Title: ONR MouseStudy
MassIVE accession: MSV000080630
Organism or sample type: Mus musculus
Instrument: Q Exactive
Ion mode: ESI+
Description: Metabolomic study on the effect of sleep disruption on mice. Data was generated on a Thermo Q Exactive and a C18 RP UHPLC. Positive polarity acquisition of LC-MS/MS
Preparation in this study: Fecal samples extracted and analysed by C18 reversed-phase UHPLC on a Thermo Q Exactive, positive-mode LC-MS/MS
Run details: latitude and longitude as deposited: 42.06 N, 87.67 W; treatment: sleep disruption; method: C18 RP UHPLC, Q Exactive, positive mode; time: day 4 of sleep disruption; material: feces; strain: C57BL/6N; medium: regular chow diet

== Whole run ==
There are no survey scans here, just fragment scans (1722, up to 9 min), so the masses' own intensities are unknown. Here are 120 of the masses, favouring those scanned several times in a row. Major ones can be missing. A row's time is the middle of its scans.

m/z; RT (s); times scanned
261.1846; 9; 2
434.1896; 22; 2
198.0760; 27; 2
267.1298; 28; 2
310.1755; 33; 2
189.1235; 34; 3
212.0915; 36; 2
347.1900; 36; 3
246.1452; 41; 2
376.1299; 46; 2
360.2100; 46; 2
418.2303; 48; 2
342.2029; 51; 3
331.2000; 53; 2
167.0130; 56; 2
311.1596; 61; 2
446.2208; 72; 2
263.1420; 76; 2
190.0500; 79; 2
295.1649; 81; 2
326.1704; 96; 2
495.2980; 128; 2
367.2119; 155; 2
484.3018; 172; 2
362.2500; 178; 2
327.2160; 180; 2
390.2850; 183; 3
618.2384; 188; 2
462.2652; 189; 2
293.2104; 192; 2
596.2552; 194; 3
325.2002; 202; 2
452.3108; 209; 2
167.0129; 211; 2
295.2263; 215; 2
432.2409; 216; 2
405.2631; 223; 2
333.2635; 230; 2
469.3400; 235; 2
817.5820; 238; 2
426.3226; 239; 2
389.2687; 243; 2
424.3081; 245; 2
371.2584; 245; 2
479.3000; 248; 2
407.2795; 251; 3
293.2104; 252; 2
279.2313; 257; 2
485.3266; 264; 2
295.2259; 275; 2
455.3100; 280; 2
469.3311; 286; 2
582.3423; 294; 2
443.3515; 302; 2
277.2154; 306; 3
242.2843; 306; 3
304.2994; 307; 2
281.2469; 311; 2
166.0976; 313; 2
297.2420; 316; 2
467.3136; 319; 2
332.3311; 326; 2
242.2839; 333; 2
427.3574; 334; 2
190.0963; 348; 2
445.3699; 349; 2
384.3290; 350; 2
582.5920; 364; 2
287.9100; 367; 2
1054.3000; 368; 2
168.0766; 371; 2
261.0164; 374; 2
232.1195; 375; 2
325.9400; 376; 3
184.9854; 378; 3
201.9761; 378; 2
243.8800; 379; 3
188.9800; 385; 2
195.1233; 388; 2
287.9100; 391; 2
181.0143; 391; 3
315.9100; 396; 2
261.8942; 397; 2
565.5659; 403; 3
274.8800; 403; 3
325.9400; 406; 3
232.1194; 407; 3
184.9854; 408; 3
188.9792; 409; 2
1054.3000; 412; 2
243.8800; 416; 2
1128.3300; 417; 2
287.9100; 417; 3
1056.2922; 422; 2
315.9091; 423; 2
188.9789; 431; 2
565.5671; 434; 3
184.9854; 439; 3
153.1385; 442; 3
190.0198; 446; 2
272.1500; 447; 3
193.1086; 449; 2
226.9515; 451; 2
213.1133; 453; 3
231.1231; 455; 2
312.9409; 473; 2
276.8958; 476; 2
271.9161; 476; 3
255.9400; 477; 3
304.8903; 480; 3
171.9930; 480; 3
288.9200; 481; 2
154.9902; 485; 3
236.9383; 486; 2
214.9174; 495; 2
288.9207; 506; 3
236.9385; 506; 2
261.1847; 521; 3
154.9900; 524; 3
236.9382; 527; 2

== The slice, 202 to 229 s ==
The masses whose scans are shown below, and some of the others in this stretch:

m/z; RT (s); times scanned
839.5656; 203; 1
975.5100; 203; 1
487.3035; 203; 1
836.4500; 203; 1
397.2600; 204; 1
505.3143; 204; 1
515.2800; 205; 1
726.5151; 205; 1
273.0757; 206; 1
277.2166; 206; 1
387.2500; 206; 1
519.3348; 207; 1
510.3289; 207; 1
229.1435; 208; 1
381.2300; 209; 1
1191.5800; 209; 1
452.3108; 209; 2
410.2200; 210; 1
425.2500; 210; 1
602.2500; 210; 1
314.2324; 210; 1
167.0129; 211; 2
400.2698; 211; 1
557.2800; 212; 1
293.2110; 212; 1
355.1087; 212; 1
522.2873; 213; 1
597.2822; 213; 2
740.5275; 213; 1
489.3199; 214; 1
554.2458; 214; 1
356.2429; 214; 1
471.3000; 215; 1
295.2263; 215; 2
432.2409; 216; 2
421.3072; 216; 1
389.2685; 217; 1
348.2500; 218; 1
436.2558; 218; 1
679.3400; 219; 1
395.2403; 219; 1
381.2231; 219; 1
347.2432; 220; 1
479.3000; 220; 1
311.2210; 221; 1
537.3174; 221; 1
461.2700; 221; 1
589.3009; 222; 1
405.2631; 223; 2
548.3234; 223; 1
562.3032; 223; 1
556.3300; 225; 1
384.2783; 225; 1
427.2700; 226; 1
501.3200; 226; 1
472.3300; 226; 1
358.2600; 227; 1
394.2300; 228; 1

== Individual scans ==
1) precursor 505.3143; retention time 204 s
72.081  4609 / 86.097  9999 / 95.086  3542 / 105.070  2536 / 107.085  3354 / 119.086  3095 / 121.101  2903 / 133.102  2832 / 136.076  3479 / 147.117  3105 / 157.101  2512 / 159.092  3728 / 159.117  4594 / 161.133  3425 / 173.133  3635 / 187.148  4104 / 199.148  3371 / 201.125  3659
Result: Small ions: 173.133 C13H17+, 161.133 C12H17+, 159.117 C12H15+, 159.092 C10H11N2+, 157.101 C12H13+, 147.117 C11H15+, 133.102 C10H13+, 121.101 C9H13+, 119.086 C9H11+, 107.085 C8H11+, 105.070 C8H9+, 95.086 C7H11+, 86.097 C5H12N+, 72.081 C4H10N+. Tentative formulas, best first: C24H45N2O9+, score 0.15. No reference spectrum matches.

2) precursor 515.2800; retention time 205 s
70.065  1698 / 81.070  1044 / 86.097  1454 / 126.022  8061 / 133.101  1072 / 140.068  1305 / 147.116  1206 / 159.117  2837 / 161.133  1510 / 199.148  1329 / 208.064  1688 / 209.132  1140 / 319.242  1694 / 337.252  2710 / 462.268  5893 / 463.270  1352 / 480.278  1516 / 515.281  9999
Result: Small ions: 161.133 C12H17+, 159.117 C12H15+, 133.101 C10H13+, 86.097 C5H12N+, 81.070 C6H9+, 70.065 C4H8N+. No formula scored well. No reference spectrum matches.

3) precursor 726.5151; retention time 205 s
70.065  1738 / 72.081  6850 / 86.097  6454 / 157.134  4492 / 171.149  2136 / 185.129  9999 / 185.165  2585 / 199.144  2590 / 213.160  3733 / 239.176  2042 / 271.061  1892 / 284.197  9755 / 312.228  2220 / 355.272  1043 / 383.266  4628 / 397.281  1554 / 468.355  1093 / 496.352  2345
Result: C36H68N7O8+; most likely C36H67N7O8 as [M+H]+. No structure assigned. Class: Carboxylic acids and derivatives.
Peak assignments: 496.352 = C25H46N5O5+; 355.272 = C18H35N4O3+; 312.228 = C16H30N3O3+; 284.197 = C14H26N3O3+; 239.176 = C13H23N2O2+; 213.160 = C11H21N2O2+; 199.144 = C10H19N2O2+; 185.165 = C10H21N2O+; 185.129 = C9H17N2O2+; 171.149 = C9H19N2O+; 157.134 = C8H17N2O+; 86.097 = C5H12N+; 72.081 = C4H10N+; 70.065 = C4H8N+

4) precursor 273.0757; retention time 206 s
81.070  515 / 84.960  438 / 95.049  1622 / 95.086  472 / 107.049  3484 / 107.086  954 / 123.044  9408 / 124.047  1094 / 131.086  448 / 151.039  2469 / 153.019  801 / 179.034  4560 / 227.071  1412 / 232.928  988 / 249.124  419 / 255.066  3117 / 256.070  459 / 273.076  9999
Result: [M+H]+ of C15H12O5; a weak lead is BIDD:ER0071, O=C1c2c(O)cc(O)cc2OCC1c1ccc(O)cc1 or something close to it.
Peak assignments: 273.076 = C15H13O5+ precursor; 255.066 = C15H11O4+ (H2O lost); 227.071 = C14H11O3+ (CH2O2 lost); 179.034 = C9H7O4+ (C6H6O lost); 153.019 = C7H5O4+; 151.039 = C8H7O3+; 123.044 = C7H7O2+; 107.049 = C7H7O+; 95.049 = C6H7O+
Structure candidates for C15H12O5 [M+H]+, most likely first: 0.34 BIDD:ER0071, O=C1c2c(O)cc(O)cc2OCC1c1ccc(O)cc1; 0.19 6-Hydroxydihydrodaidzein, O=C1c2cc(O)c(O)cc2OCC1c1ccc(O)cc1; 0.09 6,7-dihydroxy-3-(4-hydroxyphenyl)-3,4-dihydrochromen-2-one, O=C1Oc2cc(O)c(O)cc2CC1c1ccc(O)cc1; 0.07 7,8-dihydroxy-3-(4-hydroxyphenyl)-3,4-dihydrochromen-2-one, O=C1Oc2c(ccc(O)c2O)CC1c1ccc(O)cc1; 0.07 8-Hydroxydihydrodaidzein, O=C1c2ccc(O)c(O)c2OCC1c1ccc(O)cc1; 0.24 none of these

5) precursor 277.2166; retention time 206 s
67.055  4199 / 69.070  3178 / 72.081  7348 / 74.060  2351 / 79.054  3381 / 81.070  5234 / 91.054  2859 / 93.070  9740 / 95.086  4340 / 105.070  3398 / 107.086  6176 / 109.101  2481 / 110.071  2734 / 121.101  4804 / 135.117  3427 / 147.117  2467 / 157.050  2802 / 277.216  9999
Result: The ion is C18H29O2+.
Peak assignments: 277.216 = C18H29O2+ precursor; 147.117 = C11H15+; 135.117 = C10H15+; 121.101 = C9H13+; 109.101 = C8H13+; 107.086 = C8H11+; 105.070 = C8H9+; 95.086 = C7H11+; 93.070 = C7H9+; 91.054 = C7H7+; 81.070 = C6H9+; 79.054 = C6H7+; 69.070 = C5H9+; 67.055 = C5H7+

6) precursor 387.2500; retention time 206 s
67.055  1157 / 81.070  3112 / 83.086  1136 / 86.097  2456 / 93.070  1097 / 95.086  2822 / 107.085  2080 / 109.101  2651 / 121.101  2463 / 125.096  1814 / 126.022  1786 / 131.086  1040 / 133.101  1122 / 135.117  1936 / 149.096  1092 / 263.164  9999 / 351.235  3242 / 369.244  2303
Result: Small ions: 135.117 C10H15+, 133.101 C10H13+, 131.086 C10H11+, 121.101 C9H13+, 109.101 C8H13+, 107.085 C8H11+, 95.086 C7H11+, 93.070 C7H9+, 86.097 C5H12N+, 83.086 C6H11+, 81.070 C6H9+, 67.055 C5H7+. No formula scored well. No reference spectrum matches.

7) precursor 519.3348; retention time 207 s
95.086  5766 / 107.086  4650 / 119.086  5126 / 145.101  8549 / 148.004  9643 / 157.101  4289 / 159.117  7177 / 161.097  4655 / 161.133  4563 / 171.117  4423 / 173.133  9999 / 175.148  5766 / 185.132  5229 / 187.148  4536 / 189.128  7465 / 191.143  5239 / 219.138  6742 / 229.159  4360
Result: Small ions: 173.133 C13H17+, 171.117 C13H15+, 161.133 C12H17+, 159.117 C12H15+, 157.101 C12H13+, 145.101 C11H13+, 119.086 C9H11+, 107.086 C8H11+, 95.086 C7H11+. No formula scored well. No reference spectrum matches.

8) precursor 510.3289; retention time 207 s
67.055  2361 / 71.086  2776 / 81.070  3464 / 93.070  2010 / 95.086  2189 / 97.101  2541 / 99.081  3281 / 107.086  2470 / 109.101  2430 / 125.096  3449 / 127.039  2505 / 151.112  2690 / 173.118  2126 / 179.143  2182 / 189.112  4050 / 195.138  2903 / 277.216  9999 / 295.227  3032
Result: C24H48NO10+; most likely C24H44O10 as [M+NH4]+. No structure assigned.
Peak assignments: 277.216 = C18H29O2+; 195.138 = C12H19O2+; 189.112 = C9H17O4+; 179.143 = C12H19O+; 173.118 = C9H17O3+; 151.112 = C10H15O+; 127.039 = C6H7O3+; 125.096 = C8H13O+; 109.101 = C8H13+; 107.086 = C8H11+; 99.081 = C6H11O+; 97.101 = C7H13+; 95.086 = C7H11+; 93.070 = C7H9+; 81.070 = C6H9+; 71.086 = C5H11+; 67.055 = C5H7+

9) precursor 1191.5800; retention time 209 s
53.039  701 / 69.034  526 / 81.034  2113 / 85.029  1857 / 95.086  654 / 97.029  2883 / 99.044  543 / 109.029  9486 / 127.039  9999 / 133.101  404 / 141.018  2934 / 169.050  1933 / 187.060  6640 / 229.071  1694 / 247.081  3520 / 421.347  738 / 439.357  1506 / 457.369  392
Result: The ion is C57H91O26+. Class: Organooxygen compounds.
Peak assignments: 439.357 = C30H47O2+; 421.347 = C30H45O+; 247.081 = C10H15O7+; 229.071 = C10H13O6+; 187.060 = C8H11O5+; 169.050 = C8H9O4+; 141.018 = C6H5O4+; 133.101 = C10H13+; 127.039 = C6H7O3+; 109.029 = C6H5O2+; 99.044 = C5H7O2+; 97.029 = C5H5O2+; 95.086 = C7H11+; 85.029 = C4H5O2+; 81.034 = C5H5O+; 69.034 = C4H5O+; 53.039 = C4H5+

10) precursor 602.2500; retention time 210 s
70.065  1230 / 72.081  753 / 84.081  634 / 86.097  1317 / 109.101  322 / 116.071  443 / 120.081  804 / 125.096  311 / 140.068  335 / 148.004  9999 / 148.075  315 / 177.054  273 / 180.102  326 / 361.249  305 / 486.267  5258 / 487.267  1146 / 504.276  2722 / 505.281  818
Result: Mass differences fit H3PO4 to 504.276. Small ions: 120.081 C8H10N+, 86.097 C5H12N+, 84.081 C5H10N+, 72.081 C4H10N+, 70.065 C4H8N+. No formula scored well. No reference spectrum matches.

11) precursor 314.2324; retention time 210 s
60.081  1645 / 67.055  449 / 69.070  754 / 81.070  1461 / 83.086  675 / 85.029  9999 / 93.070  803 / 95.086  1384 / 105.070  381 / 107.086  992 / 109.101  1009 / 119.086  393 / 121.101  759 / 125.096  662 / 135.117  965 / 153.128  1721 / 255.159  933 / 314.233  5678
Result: Fragments are those of a acylcarnitine. Mass fits CAR 10:1, C17H31NO4, as [M+H]+. The chain is known only by its carbons and double bonds.
Peak assignments: 314.233 = C17H32NO4+ precursor; 255.159 = C14H23O4+ (C3H9N lost); 153.128 = C10H17O+; 135.117 = C10H15+; 125.096 = C8H13O+; 121.101 = C9H13+; 109.101 = C8H13+; 107.086 = C8H11+; 95.086 = C7H11+; 93.070 = C7H9+; 85.029 = C4H5O2+; 83.086 = C6H11+; 81.070 = C6H9+; 69.070 = C5H9+; 67.055 = C5H7+; 60.081 = C3H10N+

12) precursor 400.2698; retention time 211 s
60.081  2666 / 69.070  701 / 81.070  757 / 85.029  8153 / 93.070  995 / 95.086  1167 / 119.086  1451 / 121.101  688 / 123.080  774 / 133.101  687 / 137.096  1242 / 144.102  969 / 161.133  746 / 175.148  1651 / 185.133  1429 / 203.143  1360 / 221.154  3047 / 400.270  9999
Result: Fragments are those of a acylcarnitine. Mass fits CAR 14:2;O2, C21H37NO6, as [M+H]+.
Peak assignments: 400.270 = C21H38NO6+ precursor; 221.154 = C14H21O2+; 203.143 = C14H19O+; 185.133 = C14H17+; 175.148 = C13H19+; 161.133 = C12H17+; 144.102 = C7H14NO2+; 137.096 = C9H13O+; 133.101 = C10H13+; 123.080 = C8H11O+; 121.101 = C9H13+; 119.086 = C9H11+; 95.086 = C7H11+; 93.070 = C7H9+; 85.029 = C4H5O2+; 81.070 = C6H9+; 69.070 = C5H9+; 60.081 = C3H10N+

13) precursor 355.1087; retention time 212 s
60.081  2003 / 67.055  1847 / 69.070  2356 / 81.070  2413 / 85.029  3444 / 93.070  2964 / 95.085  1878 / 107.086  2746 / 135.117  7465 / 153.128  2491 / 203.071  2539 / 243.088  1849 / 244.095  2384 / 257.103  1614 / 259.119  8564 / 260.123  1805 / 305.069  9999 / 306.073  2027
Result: C14H19N4O5S+; most likely C14H18N4O5S as [M+H]+. No structure assigned. This scan alone may not settle the call.
Peak assignments: 305.069 = C13H13N4O3S+; 259.119 = C13H15N4O2+ (CH4O3S lost); 257.103 = C13H13N4O2+; 243.088 = C12H11N4O2+; 203.071 = C12H11O3+; 153.128 = C10H17O+; 135.117 = C10H15+; 107.086 = C8H11+; 95.085 = C7H11+; 93.070 = C7H9+; 85.029 = C4H5O2+; 81.070 = C6H9+; 69.070 = C5H9+; 67.055 = C5H7+; 60.081 = C3H10N+

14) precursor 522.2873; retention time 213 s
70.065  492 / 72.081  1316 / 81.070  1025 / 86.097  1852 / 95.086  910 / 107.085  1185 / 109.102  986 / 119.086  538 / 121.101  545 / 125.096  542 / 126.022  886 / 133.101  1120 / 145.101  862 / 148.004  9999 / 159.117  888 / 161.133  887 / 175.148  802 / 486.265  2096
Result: Ion formula probably C26H45NNaO6S+. Class: Steroids and steroid derivatives.
Peak assignments: 175.148 = C13H19+; 161.133 = C12H17+; 159.117 = C12H15+; 145.101 = C11H13+; 133.101 = C10H13+; 126.022 = C2H8NO3S+; 125.096 = C8H13O+; 121.101 = C9H13+; 119.086 = C9H11+; 109.102 = C8H13+; 107.085 = C8H11+; 95.086 = C7H11+; 86.097 = C5H12N+; 81.070 = C6H9+; 72.081 = C4H10N+; 70.065 = C4H8N+
Structure candidates for C26H45NO6S [M+Na]+, most likely first: 0.07 Taurodeoxycholic acid, CC(CCC(=O)NCCS(=O)(=O)O)C1CCC2C3CCC4CC(O)CCC4(C)C3CC(O)C12C; 0.03 Taurochenodeoxycholic acid, CC(CCC(=O)NCCS(=O)(=O)O)C1CCC2C3C(O)CC4CC(O)CCC4(C)C3CCC12C; 0.90 none of these

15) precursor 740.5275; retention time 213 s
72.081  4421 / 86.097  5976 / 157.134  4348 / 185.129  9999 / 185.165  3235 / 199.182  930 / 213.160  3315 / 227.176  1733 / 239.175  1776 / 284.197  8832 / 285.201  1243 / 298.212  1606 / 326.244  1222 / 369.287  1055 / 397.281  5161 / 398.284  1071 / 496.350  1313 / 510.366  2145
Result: C37H70N7O8+; most likely C37H69N7O8 as [M+H]+. No structure assigned. Class: Carboxylic acids and derivatives.
Peak assignments: 510.366 = C26H48N5O5+; 496.350 = C25H46N5O5+; 369.287 = C19H37N4O3+; 326.244 = C17H32N3O3+; 298.212 = C15H28N3O3+; 284.197 = C14H26N3O3+; 239.175 = C13H23N2O2+; 227.176 = C12H23N2O2+; 213.160 = C11H21N2O2+; 199.182 = C11H23N2O+; 185.165 = C10H21N2O+; 185.129 = C9H17N2O2+; 157.134 = C8H17N2O+; 86.097 = C5H12N+; 72.081 = C4H10N+

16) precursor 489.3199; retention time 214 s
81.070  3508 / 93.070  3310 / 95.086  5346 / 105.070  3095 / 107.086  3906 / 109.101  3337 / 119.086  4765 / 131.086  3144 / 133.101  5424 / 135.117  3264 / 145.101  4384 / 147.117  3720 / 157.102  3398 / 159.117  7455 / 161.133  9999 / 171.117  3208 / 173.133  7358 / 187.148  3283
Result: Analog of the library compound (CC1CCC2(C(=O)O)CCC3(C)C(=CCC4C5(C)C(O)C(O)C(O)C(C)(C)C5CCC43C)C2C1(C)O); mass difference -16.0313, -CH4. So [M+H]+ of C29H44O6. Treat the relationship as a lead only.
Peak assignments: 187.148 = C14H19+; 173.133 = C13H17+; 171.117 = C13H15+; 161.133 = C12H17+; 159.117 = C12H15+; 157.102 = C12H13+; 147.117 = C11H15+; 145.101 = C11H13+; 135.117 = C10H15+; 133.101 = C10H13+; 131.086 = C10H11+; 119.086 = C9H11+; 107.086 = C8H11+; 105.070 = C8H9+; 95.086 = C7H11+; 93.070 = C7H9+

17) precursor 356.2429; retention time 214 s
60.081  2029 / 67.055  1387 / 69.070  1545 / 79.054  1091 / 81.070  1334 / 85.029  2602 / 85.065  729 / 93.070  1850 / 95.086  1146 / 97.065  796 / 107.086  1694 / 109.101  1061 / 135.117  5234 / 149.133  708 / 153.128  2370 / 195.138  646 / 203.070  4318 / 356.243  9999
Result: Lipid: CAR 12:2;O (C19H33NO5, [M+H]+). Only the carbons, unsaturation and extra oxygens of the chain are known.
Peak assignments: 356.243 = C19H34NO5+ precursor; 195.138 = C12H19O2+; 153.128 = C10H17O+; 149.133 = C11H17+; 135.117 = C10H15+; 109.101 = C8H13+; 107.086 = C8H11+; 97.065 = C6H9O+; 95.086 = C7H11+; 93.070 = C7H9+; 85.065 = C5H9O+; 85.029 = C4H5O2+; 81.070 = C6H9+; 79.054 = C6H7+; 69.070 = C5H9+; 67.055 = C5H7+; 60.081 = C3H10N+

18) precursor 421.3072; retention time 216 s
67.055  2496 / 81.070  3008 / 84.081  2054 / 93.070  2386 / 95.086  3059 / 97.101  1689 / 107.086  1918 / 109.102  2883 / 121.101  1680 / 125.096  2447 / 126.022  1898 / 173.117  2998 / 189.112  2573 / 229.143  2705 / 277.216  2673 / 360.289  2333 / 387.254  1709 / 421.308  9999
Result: Small ions: 121.101 C9H13+, 109.102 C8H13+, 107.086 C8H11+, 97.101 C7H13+, 95.086 C7H11+, 93.070 C7H9+, 84.081 C5H10N+, 81.070 C6H9+, 67.055 C5H7+. Tentative formulas, best first: C24H41N2O4+, score 0.35. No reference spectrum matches.

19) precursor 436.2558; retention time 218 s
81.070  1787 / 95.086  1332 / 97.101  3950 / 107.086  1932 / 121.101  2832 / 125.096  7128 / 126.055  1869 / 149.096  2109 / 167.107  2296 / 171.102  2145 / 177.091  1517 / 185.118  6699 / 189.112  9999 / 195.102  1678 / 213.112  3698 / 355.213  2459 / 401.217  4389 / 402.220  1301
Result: C20H38NO9+; most likely C20H34O9 as [M+NH4]+. No structure assigned.
Peak assignments: 401.217 = C20H33O8+ (H2O + NH3 lost); 355.213 = C19H31O6+; 213.112 = C11H17O4+; 195.102 = C11H15O3+; 189.112 = C9H17O4+; 185.118 = C10H17O3+; 177.091 = C11H13O2+; 171.102 = C9H15O3+; 167.107 = C10H15O2+; 149.096 = C10H13O+; 125.096 = C8H13O+; 121.101 = C9H13+; 107.086 = C8H11+; 97.101 = C7H13+; 95.086 = C7H11+; 81.070 = C6H9+

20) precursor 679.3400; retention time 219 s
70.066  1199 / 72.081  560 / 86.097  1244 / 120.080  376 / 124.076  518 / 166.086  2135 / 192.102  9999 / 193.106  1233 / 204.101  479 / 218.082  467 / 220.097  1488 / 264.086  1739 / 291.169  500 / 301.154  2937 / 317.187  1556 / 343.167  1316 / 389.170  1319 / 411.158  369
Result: Small ions: 86.097 C5H12N+, 72.081 C4H10N+, 70.066 C4H8N+. No formula scored well. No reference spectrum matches.

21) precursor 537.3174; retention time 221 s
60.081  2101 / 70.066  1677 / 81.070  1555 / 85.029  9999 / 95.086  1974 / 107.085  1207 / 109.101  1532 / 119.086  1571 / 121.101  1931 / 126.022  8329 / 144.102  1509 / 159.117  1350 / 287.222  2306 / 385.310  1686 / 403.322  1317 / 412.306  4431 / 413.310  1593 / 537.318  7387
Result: C25H49N2O8S+; most likely C25H48N2O8S as [M+H]+. No structure assigned. Class: Fatty Acyls.
Peak assignments: 537.318 = C25H49N2O8S+ precursor; 412.306 = C23H42NO5+; 403.322 = C23H47O3S+; 287.222 = C16H31O4+; 159.117 = C12H15+; 144.102 = C7H14NO2+; 126.022 = C2H8NO3S+; 121.101 = C9H13+; 119.086 = C9H11+; 109.101 = C8H13+; 107.085 = C8H11+; 95.086 = C7H11+; 85.029 = C4H5O2+; 81.070 = C6H9+; 70.066 = C4H8N+; 60.081 = C3H10N+
Structure candidates for C25H48N2O8S [M+H]+, most likely first: 0.21 C[N+](C)(C)CC(CC(=O)[O-])OC(=O)CCCCCCCCCCCCCCC(=O)NCCS(=O)(=O)O (in silico); 0.79 none of these

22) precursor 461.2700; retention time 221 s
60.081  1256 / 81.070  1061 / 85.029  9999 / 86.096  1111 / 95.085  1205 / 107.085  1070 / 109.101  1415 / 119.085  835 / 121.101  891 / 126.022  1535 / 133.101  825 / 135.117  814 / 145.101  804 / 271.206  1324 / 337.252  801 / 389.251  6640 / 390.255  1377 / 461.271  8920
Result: Small ions: 145.101 C11H13+, 135.117 C10H15+, 133.101 C10H13+, 121.101 C9H13+, 119.085 C9H11+, 109.101 C8H13+, 107.085 C8H11+, 95.085 C7H11+, 86.096 C5H12N+, 85.029 C4H5O2+, 81.070 C6H9+, 60.081 C3H10N+. No formula scored well. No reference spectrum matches.

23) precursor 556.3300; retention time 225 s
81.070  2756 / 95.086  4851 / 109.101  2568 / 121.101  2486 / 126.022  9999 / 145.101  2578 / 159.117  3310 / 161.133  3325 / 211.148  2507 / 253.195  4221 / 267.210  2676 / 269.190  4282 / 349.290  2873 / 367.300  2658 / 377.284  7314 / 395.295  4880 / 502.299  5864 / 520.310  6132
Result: C29H50NO7S+; most likely C29H49NO7S as [M+H]+. No structure assigned. Class: Steroids and steroid derivatives.
Peak assignments: 520.310 = C29H46NO5S+ (2 H2O lost); 502.299 = C29H44NO4S+ (3 H2O lost); 377.284 = C27H37O+; 269.190 = C19H25O+; 267.210 = C20H27+; 253.195 = C19H25+; 211.148 = C16H19+; 161.133 = C12H17+; 159.117 = C12H15+; 145.101 = C11H13+; 126.022 = C2H8NO3S+; 121.101 = C9H13+; 109.101 = C8H13+; 95.086 = C7H11+; 81.070 = C6H9+

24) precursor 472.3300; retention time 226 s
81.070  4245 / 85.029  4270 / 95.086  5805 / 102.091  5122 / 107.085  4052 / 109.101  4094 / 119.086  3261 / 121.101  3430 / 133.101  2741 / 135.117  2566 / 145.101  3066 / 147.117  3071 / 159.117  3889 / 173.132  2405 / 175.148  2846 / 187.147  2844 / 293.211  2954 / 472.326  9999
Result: The ion is C25H46NO7+. Class: Fatty Acyls.
Peak assignments: 472.326 = C25H46NO7+ precursor; 293.211 = C18H29O3+; 187.147 = C14H19+; 175.148 = C13H19+; 173.132 = C13H17+; 159.117 = C12H15+; 147.117 = C11H15+; 145.101 = C11H13+; 135.117 = C10H15+; 133.101 = C10H13+; 121.101 = C9H13+; 119.086 = C9H11+; 109.101 = C8H13+; 107.085 = C8H11+; 102.091 = C5H12NO+; 95.086 = C7H11+; 85.029 = C4H5O2+; 81.070 = C6H9+

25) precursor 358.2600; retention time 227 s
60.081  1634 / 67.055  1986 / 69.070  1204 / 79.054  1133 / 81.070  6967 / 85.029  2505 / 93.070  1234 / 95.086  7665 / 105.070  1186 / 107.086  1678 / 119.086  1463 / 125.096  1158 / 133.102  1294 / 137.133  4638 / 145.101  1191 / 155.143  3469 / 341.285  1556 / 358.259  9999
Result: C19H36NO5+; most likely C19H35NO5 as [M+H]+. No structure assigned.
Peak assignments: 358.259 = C19H36NO5+ precursor; 155.143 = C10H19O+; 145.101 = C11H13+; 137.133 = C10H17+; 133.102 = C10H13+; 125.096 = C8H13O+; 119.086 = C9H11+; 107.086 = C8H11+; 105.070 = C8H9+; 95.086 = C7H11+; 93.070 = C7H9+; 85.029 = C4H5O2+; 81.070 = C6H9+; 79.054 = C6H7+; 69.070 = C5H9+; 67.055 = C5H7+; 60.081 = C3H10N+
Structure candidates for C19H35NO5 [M+H]+, most likely first: 0.08 CCCCCCC=CCC(O)CC(=O)OC(CCC(=O)[O-])[N+](C)(C)C (in silico); 0.92 none of these

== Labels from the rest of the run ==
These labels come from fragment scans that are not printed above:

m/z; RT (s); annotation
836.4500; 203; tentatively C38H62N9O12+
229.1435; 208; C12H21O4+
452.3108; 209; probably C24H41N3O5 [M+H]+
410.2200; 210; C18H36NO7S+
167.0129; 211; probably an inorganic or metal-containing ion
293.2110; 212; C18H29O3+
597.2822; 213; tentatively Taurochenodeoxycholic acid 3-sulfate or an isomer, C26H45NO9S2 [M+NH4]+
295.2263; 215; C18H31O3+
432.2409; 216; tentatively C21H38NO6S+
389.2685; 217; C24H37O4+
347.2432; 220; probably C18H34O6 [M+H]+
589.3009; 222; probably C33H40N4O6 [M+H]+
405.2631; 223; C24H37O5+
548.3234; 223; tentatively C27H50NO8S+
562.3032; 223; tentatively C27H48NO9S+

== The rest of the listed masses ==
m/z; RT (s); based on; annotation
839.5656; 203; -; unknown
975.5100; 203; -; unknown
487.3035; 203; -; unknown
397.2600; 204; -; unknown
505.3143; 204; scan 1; unknown
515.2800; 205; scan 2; unknown
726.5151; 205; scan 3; probably C36H67N7O8 [M+H]+
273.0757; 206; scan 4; tentatively BIDD:ER0071 or an isomer, C15H12O5 [M+H]+
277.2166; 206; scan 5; C18H29O2+
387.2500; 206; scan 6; unknown
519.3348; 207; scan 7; unknown
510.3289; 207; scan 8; probably C24H44O10 [M+NH4]+
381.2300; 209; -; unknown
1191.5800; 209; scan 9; C57H91O26+
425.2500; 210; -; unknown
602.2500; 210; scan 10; unknown
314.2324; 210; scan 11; CAR 10:1, C17H31NO4 [M+H]+
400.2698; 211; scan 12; CAR 14:2;O2, C21H37NO6 [M+H]+
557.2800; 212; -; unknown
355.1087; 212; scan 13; probably C14H18N4O5S [M+H]+
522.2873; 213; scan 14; tentatively C26H45NNaO6S+
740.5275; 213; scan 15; probably C37H69N7O8 [M+H]+
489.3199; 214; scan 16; probably C29H44O6 [M+H]+
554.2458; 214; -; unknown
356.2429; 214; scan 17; CAR 12:2;O, C19H33NO5 [M+H]+
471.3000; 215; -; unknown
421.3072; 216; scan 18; unknown
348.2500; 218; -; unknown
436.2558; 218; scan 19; probably C20H34O9 [M+NH4]+
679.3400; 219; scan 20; unknown
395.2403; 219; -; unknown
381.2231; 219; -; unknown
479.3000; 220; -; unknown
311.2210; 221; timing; probably [M+H-2H2O]+ of the molecule that gives 347.2432 (C18H34O6)
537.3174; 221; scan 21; probably C25H48N2O8S [M+H]+
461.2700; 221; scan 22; unknown
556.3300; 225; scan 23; probably C29H49NO7S [M+H]+
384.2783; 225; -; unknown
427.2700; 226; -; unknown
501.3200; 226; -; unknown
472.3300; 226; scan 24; C25H46NO7+
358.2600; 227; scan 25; probably C19H35NO5 [M+H]+
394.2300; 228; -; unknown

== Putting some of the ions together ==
- At 220 s, 2 masses probably come from one molecule, C18H34O6: 347.2432 [M+H]+ and 311.2210 [M+H-2H2O]+.